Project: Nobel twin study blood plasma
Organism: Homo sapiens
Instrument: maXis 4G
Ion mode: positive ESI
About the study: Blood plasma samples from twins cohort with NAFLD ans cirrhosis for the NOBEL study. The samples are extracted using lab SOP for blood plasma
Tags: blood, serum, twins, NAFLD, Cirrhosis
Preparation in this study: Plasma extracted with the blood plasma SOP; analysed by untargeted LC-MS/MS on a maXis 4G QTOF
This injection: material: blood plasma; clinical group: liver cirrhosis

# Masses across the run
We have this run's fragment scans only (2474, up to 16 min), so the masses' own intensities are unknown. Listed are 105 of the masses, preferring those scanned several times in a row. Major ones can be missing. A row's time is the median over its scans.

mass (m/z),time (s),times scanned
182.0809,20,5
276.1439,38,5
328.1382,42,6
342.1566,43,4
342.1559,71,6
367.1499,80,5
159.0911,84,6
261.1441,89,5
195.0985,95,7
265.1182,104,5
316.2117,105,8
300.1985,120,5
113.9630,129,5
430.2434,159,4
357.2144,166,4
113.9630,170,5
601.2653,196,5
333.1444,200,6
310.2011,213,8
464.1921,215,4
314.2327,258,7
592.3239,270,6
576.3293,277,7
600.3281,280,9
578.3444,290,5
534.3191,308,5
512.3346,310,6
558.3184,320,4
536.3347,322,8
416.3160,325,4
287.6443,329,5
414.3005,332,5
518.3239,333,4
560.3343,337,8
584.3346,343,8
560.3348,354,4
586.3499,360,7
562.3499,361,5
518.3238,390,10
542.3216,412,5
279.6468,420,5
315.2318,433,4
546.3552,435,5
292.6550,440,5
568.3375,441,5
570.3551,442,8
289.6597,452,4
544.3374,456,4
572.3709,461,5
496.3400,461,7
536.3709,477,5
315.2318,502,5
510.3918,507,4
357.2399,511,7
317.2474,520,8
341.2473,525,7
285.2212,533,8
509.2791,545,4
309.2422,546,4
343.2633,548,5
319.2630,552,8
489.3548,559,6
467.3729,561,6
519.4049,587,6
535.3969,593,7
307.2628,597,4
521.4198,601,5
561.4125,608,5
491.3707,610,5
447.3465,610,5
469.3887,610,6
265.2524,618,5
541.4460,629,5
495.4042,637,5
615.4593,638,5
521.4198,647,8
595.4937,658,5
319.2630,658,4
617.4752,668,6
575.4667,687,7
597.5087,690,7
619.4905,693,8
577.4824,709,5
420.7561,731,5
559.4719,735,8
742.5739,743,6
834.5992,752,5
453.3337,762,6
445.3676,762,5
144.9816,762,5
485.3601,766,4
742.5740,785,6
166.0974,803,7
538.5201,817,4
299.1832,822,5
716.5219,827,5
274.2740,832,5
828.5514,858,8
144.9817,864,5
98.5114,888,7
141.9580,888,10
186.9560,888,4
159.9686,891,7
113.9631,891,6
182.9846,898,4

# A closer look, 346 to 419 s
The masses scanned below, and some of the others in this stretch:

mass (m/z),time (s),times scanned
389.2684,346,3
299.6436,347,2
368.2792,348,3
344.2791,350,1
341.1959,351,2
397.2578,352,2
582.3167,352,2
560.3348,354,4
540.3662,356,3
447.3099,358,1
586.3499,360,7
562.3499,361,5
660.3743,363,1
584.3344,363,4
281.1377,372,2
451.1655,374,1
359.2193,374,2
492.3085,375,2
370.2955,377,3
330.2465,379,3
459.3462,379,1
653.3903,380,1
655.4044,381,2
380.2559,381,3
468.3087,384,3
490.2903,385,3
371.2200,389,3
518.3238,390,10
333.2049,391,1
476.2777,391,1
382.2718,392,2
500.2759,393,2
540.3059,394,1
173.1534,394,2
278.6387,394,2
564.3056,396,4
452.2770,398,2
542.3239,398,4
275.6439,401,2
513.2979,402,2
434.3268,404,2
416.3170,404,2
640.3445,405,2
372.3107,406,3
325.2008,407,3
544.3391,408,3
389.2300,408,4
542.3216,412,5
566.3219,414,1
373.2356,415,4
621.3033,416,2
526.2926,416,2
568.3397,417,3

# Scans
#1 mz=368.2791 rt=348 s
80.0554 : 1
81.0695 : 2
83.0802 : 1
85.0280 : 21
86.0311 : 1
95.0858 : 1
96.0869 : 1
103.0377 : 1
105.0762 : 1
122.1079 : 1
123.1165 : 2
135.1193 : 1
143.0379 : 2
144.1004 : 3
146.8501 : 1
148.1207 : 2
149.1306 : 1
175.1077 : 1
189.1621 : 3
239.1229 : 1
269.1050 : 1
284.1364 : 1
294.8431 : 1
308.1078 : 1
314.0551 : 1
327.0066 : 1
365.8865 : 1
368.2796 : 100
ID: Composition C21H38NO4+; not identified further. Class: Fatty Acyls.
Fragment ions:
  m/z 368.2796 C21H38NO4+ (precursor)
  m/z 123.1165 C9H15+
  m/z 103.0377 C4H7O3+
  m/z 95.0858 C7H11+
  m/z 85.0280 C4H5O2+
  m/z 81.0695 C6H9+

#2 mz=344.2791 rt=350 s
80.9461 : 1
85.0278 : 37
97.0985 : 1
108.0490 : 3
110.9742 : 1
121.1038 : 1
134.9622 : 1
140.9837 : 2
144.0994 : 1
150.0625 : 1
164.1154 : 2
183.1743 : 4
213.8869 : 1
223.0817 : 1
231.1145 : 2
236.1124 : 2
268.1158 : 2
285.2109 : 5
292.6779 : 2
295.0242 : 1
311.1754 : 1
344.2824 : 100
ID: Small ions: 85.0278 C4H5O2+. Ranked ion formulas (unconfirmed): C19H38NO4+ 0.16. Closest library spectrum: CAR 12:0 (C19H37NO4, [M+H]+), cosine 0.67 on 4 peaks; too weak to name it.

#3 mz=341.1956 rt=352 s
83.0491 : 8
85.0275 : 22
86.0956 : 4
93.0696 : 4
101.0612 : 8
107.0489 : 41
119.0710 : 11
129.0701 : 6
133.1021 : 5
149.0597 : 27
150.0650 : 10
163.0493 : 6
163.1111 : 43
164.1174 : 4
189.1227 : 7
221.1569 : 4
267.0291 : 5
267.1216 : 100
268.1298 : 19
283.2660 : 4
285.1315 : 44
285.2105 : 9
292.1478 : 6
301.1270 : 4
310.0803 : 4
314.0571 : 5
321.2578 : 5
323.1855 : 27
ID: Composition C18H29O6+; not identified further. Class: Benzene and substituted derivatives.
Fragment ions:
  m/z 323.1855 C18H27O5+ (H2O lost)
  m/z 285.1315 C14H21O6+ (C4H8 lost)
  m/z 268.1298 C14H20O5+•
  m/z 267.1216 C14H19O5+ (C4H10O lost)
  m/z 163.1111 C11H15O+
  m/z 149.0597 C9H9O2+
  m/z 129.0701 C10H9+
  m/z 107.0489 C7H7O+
  m/z 85.0275 C4H5O2+
  m/z 83.0491 C5H7O+

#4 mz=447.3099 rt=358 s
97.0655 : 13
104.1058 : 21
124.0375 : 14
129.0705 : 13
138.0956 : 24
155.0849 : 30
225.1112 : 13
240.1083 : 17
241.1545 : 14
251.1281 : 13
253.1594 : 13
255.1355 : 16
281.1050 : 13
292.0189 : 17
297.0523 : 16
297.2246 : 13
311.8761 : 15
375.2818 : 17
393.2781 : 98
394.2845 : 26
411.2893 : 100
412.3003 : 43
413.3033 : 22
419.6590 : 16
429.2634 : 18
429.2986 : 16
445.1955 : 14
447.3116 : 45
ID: Composition C27H43O5+; not identified further.

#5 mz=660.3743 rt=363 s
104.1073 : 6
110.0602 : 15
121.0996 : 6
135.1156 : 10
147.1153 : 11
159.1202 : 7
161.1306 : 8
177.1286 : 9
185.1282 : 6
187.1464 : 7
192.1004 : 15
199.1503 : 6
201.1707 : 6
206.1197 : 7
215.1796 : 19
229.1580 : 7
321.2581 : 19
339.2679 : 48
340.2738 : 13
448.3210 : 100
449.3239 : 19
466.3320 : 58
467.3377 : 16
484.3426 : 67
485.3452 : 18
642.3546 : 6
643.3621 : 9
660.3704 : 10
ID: Ion C36H54NO10+, likely [M+H]+ of C36H53NO10; structure open.
Fragment ions:
  m/z 660.3704 C36H54NO10+ (precursor)
  m/z 484.3426 C30H46NO4+
  m/z 466.3320 C30H44NO3+
  m/z 448.3210 C30H42NO2+
  m/z 339.2679 C24H35O+
  m/z 229.1580 C16H21O+
  m/z 215.1796 C16H23+
  m/z 192.1004 C11H14NO2+
  m/z 135.1156 C10H15+
  m/z 110.0602 C6H8NO+
  m/z 104.1073 C5H14NO+

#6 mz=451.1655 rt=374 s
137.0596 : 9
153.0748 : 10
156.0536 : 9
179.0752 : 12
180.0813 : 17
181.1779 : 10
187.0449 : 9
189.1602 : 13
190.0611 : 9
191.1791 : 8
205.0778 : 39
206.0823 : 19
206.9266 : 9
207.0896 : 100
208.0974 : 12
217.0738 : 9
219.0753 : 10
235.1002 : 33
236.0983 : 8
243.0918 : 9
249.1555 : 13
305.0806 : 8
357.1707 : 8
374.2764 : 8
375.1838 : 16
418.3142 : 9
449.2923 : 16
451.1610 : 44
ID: Tentative composition C23H24ClN6O2+. This scan alone may not settle the call.

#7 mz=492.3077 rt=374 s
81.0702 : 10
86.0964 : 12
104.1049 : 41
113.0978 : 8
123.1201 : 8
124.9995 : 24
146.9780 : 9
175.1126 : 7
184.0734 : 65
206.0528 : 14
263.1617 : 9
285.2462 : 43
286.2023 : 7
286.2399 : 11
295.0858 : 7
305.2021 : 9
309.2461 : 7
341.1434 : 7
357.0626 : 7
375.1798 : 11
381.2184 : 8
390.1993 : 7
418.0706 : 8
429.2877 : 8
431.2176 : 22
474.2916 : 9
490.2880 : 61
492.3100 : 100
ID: Likely the lipid LPC 16:2 (C24H46NO7P, [M+H]+).

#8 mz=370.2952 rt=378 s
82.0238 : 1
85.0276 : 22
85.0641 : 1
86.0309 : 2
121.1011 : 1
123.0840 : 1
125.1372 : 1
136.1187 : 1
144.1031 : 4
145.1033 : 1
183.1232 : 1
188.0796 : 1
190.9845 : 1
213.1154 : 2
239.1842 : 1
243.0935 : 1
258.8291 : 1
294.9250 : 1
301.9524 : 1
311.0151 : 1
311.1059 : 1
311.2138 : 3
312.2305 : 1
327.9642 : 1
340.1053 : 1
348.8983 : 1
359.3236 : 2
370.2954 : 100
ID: Composition C21H40NO4+; not identified further.
Fragment ions:
  m/z 370.2954 C21H40NO4+ (precursor)
  m/z 121.1011 C9H13+
  m/z 85.0641 C5H9O+
  m/z 85.0276 C4H5O2+

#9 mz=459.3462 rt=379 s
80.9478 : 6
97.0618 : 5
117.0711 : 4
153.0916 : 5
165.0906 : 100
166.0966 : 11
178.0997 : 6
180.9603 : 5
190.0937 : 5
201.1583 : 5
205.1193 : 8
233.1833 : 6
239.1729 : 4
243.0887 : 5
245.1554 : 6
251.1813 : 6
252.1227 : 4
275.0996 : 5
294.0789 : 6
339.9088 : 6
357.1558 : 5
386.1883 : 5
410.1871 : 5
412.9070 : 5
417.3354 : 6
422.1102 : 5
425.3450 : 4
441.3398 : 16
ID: Composition C29H47O4+; not identified further. Class: Prenol lipids.
Fragment ions:
  m/z 417.3354 C27H45O3+ (C2H2O lost)
  m/z 165.0906 C10H13O2+
  m/z 153.0916 C9H13O2+

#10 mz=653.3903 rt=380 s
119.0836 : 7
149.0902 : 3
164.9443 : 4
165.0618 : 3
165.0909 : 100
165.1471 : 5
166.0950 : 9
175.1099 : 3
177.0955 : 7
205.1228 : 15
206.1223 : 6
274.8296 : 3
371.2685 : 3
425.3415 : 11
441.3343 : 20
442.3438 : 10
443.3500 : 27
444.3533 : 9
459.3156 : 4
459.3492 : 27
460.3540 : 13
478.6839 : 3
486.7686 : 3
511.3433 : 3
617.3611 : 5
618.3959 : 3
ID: Tentative composition C36H53N4O7+.
Fragment ions:
  m/z 459.3492 C32H45NO+•
  m/z 459.3156 C22H43N4O6+
  m/z 443.3500 C29H47O3+
  m/z 442.3438 C32H44N+
  m/z 441.3343 C29H45O3+
  m/z 425.3415 C29H45O2+
  m/z 165.0909 C10H13O2+

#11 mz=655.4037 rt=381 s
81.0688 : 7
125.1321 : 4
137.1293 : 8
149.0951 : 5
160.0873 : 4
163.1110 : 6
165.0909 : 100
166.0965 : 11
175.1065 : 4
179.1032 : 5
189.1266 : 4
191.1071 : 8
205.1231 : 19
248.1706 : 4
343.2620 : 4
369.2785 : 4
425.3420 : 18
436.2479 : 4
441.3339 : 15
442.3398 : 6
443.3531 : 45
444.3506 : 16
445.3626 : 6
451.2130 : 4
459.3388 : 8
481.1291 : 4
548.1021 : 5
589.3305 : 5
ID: Ion C35H59O11+, likely [M+H]+ of C35H58O11; structure open.
Fragment ions:
  m/z 441.3339 C29H45O3+
  m/z 425.3420 C29H45O2+
  m/z 369.2785 C25H37O2+
  m/z 343.2620 C23H35O2+
  m/z 165.0909 C10H13O2+
  m/z 163.1110 C11H15O+
  m/z 149.0951 C10H13O+
  m/z 81.0688 C6H9+

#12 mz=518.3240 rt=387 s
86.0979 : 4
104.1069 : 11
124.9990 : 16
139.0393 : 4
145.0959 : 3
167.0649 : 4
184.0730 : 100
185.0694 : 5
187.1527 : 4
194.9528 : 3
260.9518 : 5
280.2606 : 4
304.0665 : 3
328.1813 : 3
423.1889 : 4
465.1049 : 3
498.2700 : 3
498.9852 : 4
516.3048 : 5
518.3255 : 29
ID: LPC 18:3, C26H48NO7P, [M+H]+; lysophosphatidylcholine by its class-specific fragments.
Fragment ions:
  m/z 518.3255 C26H49NO7P+ (precursor)
  m/z 184.0730 C5H15NO4P+
  m/z 139.0393 C7H7O3+
  m/z 124.9990 C2H6O4P+
  m/z 104.1069 C5H14NO+

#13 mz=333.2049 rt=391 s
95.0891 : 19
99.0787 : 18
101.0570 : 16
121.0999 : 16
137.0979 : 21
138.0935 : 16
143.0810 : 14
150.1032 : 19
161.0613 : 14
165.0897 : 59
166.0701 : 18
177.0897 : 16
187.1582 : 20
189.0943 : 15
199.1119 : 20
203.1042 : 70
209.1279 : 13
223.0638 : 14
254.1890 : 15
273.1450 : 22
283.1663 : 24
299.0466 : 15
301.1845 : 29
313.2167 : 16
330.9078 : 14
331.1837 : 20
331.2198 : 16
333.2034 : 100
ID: Tentative composition C20H29O4+. The call may need more than this one scan. Some main peaks are unassigned, so the spectrum may be mixed.

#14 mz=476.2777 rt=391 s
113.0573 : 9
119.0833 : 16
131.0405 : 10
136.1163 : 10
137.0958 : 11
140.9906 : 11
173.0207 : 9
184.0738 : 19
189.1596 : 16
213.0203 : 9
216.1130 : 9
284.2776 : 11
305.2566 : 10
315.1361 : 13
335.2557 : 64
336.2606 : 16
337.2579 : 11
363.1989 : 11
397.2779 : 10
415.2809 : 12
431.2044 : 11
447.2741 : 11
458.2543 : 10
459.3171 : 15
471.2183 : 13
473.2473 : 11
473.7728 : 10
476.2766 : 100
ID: Composition C23H43NO7P+; not identified further. This scan alone may not settle the call.

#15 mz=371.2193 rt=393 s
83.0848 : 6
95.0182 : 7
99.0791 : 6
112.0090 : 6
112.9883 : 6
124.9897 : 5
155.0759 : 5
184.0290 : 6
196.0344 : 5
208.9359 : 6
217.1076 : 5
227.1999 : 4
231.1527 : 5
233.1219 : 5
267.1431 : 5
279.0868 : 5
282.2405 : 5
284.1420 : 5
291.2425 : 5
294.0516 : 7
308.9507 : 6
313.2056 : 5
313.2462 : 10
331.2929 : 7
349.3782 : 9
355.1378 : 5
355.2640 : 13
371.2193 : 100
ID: Tentative composition C21H32NaO4+. This scan alone may not settle the call.

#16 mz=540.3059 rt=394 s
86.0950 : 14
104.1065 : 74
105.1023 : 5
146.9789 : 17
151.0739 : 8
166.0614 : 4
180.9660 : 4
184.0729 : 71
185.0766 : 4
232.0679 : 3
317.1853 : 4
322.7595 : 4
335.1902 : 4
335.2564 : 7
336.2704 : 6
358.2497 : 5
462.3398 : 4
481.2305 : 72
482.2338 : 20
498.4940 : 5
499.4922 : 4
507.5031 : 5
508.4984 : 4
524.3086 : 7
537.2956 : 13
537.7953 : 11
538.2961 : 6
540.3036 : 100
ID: Appears at about the same time as scan 12, and the two masses fit one molecule, C26H48NO7P, as [M+H]+ there and [M+Na]+ here. The ion is then C26H48NNaO7P+.
Fragment ions:
  m/z 540.3036 C26H48NNaO7P+ (precursor)
  m/z 481.2305 C23H39NaO7P+ (C3H9N lost)
  m/z 335.2564 C21H35O3+
  m/z 317.1853 C14H31NaO4P+
  m/z 180.9660 C5H3NaO4P+
  m/z 104.1065 C5H14NO+

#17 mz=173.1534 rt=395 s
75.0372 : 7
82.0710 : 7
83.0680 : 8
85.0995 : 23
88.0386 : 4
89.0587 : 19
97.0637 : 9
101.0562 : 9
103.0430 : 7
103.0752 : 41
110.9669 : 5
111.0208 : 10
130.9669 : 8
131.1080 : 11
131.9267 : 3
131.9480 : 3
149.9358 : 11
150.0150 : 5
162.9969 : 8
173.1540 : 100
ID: Ion C10H21O2+, likely [M+H]+ of C10H20O2; structure open.

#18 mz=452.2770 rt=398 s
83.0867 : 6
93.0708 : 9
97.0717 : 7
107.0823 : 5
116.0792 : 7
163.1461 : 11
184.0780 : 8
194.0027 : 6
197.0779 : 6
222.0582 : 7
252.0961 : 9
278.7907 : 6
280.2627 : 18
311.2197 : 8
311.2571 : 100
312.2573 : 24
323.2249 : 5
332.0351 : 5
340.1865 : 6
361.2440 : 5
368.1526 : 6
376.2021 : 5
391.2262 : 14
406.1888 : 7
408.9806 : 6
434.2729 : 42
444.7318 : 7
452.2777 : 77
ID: Composition C21H43NO7P+; not identified further. Class: Glycerophospholipids.
Fragment ions:
  m/z 452.2777 C21H43NO7P+ (precursor)
  m/z 340.1865 C14H31NO6P+
  m/z 311.2571 C19H35O3+
  m/z 311.2197 C18H31O4+
  m/z 280.2627 C18H34NO+

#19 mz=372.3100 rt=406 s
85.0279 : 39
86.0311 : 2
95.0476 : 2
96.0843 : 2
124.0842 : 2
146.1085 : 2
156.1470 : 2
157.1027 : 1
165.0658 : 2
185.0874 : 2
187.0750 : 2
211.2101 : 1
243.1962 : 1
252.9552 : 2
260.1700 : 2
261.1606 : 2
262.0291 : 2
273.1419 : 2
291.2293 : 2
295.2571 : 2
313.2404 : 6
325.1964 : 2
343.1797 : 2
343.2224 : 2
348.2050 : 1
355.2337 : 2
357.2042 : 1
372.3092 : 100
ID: Composition C21H42NO4+; not identified further.
Fragment ions:
  m/z 372.3092 C21H42NO4+ (precursor)
  m/z 85.0279 C4H5O2+

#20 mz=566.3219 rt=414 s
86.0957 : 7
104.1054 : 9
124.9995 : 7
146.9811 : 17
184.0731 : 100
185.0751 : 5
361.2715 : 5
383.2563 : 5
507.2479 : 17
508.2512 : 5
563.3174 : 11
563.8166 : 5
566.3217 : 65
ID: Composition C28H50NNaO7P+; not identified further. Class: Glycerophospholipids.
Fragment ions:
  m/z 566.3217 C28H50NNaO7P+ (precursor)
  m/z 507.2479 C25H41NaO7P+ (C3H9N lost)
  m/z 383.2563 C25H35O3+
  m/z 146.9811 C2H5NaO4P+
  m/z 86.0957 C5H12N+

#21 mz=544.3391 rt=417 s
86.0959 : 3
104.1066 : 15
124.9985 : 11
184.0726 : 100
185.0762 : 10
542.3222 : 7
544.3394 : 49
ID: Composition C28H51NO7P+; not identified further.
Fragment ions:
  m/z 544.3394 C28H51NO7P+ (precursor)
  m/z 184.0726 C5H15NO4P+
  m/z 124.9985 C2H6O4P+
  m/z 104.1066 C5H14NO+

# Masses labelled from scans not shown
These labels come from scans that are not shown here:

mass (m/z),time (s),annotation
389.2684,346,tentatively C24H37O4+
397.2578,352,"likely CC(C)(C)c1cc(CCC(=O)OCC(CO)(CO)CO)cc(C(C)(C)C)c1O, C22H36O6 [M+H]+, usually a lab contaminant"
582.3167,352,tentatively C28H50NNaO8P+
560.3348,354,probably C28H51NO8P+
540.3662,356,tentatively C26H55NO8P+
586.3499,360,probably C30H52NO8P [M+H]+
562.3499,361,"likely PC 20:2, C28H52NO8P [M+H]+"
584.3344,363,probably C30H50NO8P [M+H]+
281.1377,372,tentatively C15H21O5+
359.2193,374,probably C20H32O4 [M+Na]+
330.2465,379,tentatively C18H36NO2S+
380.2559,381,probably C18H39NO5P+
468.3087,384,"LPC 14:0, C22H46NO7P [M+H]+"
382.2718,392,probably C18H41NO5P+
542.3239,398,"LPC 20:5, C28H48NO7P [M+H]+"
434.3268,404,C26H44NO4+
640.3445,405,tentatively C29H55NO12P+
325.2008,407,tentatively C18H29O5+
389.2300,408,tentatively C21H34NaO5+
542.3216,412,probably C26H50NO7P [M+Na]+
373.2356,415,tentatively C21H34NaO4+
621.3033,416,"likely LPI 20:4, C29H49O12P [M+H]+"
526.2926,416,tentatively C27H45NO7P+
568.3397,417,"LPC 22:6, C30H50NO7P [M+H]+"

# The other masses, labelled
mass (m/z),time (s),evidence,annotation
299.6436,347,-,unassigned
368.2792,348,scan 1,C21H38NO4+
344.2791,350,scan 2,unassigned
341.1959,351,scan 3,C18H29O6+
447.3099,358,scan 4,probably C27H43O5+
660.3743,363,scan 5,probably C36H53NO10 [M+H]+
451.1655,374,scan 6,tentatively C23H24ClN6O2+
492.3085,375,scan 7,"likely LPC 16:2, C24H46NO7P [M+H]+"
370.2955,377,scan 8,C21H40NO4+
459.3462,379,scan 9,C29H47O4+
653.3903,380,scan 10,tentatively C36H53N4O7+
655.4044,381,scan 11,probably C35H58O11 [M+H]+
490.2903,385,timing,probably [M+Na]+ of the molecule that gives 468.3087 (LPC 14:0)
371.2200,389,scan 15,tentatively C21H32NaO4+
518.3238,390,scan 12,"LPC 18:3, C26H48NO7P [M+H]+"
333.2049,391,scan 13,tentatively C20H29O4+ (the spectrum may be mixed)
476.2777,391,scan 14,probably C23H43NO7P+
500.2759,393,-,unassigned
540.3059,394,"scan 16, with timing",probably [M+Na]+ of the molecule that gives 518.3238 (LPC 18:3)
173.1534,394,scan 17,probably C10H20O2 [M+H]+
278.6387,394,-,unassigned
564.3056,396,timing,probably [M+Na]+ of the molecule that gives 542.3239 (LPC 20:5)
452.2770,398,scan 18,C21H43NO7P+
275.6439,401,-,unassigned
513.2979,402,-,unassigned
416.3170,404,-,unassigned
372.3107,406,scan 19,C21H42NO4+
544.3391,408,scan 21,C28H51NO7P+
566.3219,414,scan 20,C28H50NNaO7P+

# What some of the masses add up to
- At 384 s, 2 masses probably come from one molecule, LPC 14:0 (C22H46NO7P): 468.3087 [M+H]+ and 490.2903 [M+Na]+.
- At 390 s, 2 masses probably come from one molecule, LPC 18:3 (C26H48NO7P): 518.3238 [M+H]+ and 540.3059 [M+Na]+.
- At 398 s, 2 masses probably come from one molecule, LPC 20:5 (C28H48NO7P): 542.3239 [M+H]+ and 564.3056 [M+Na]+.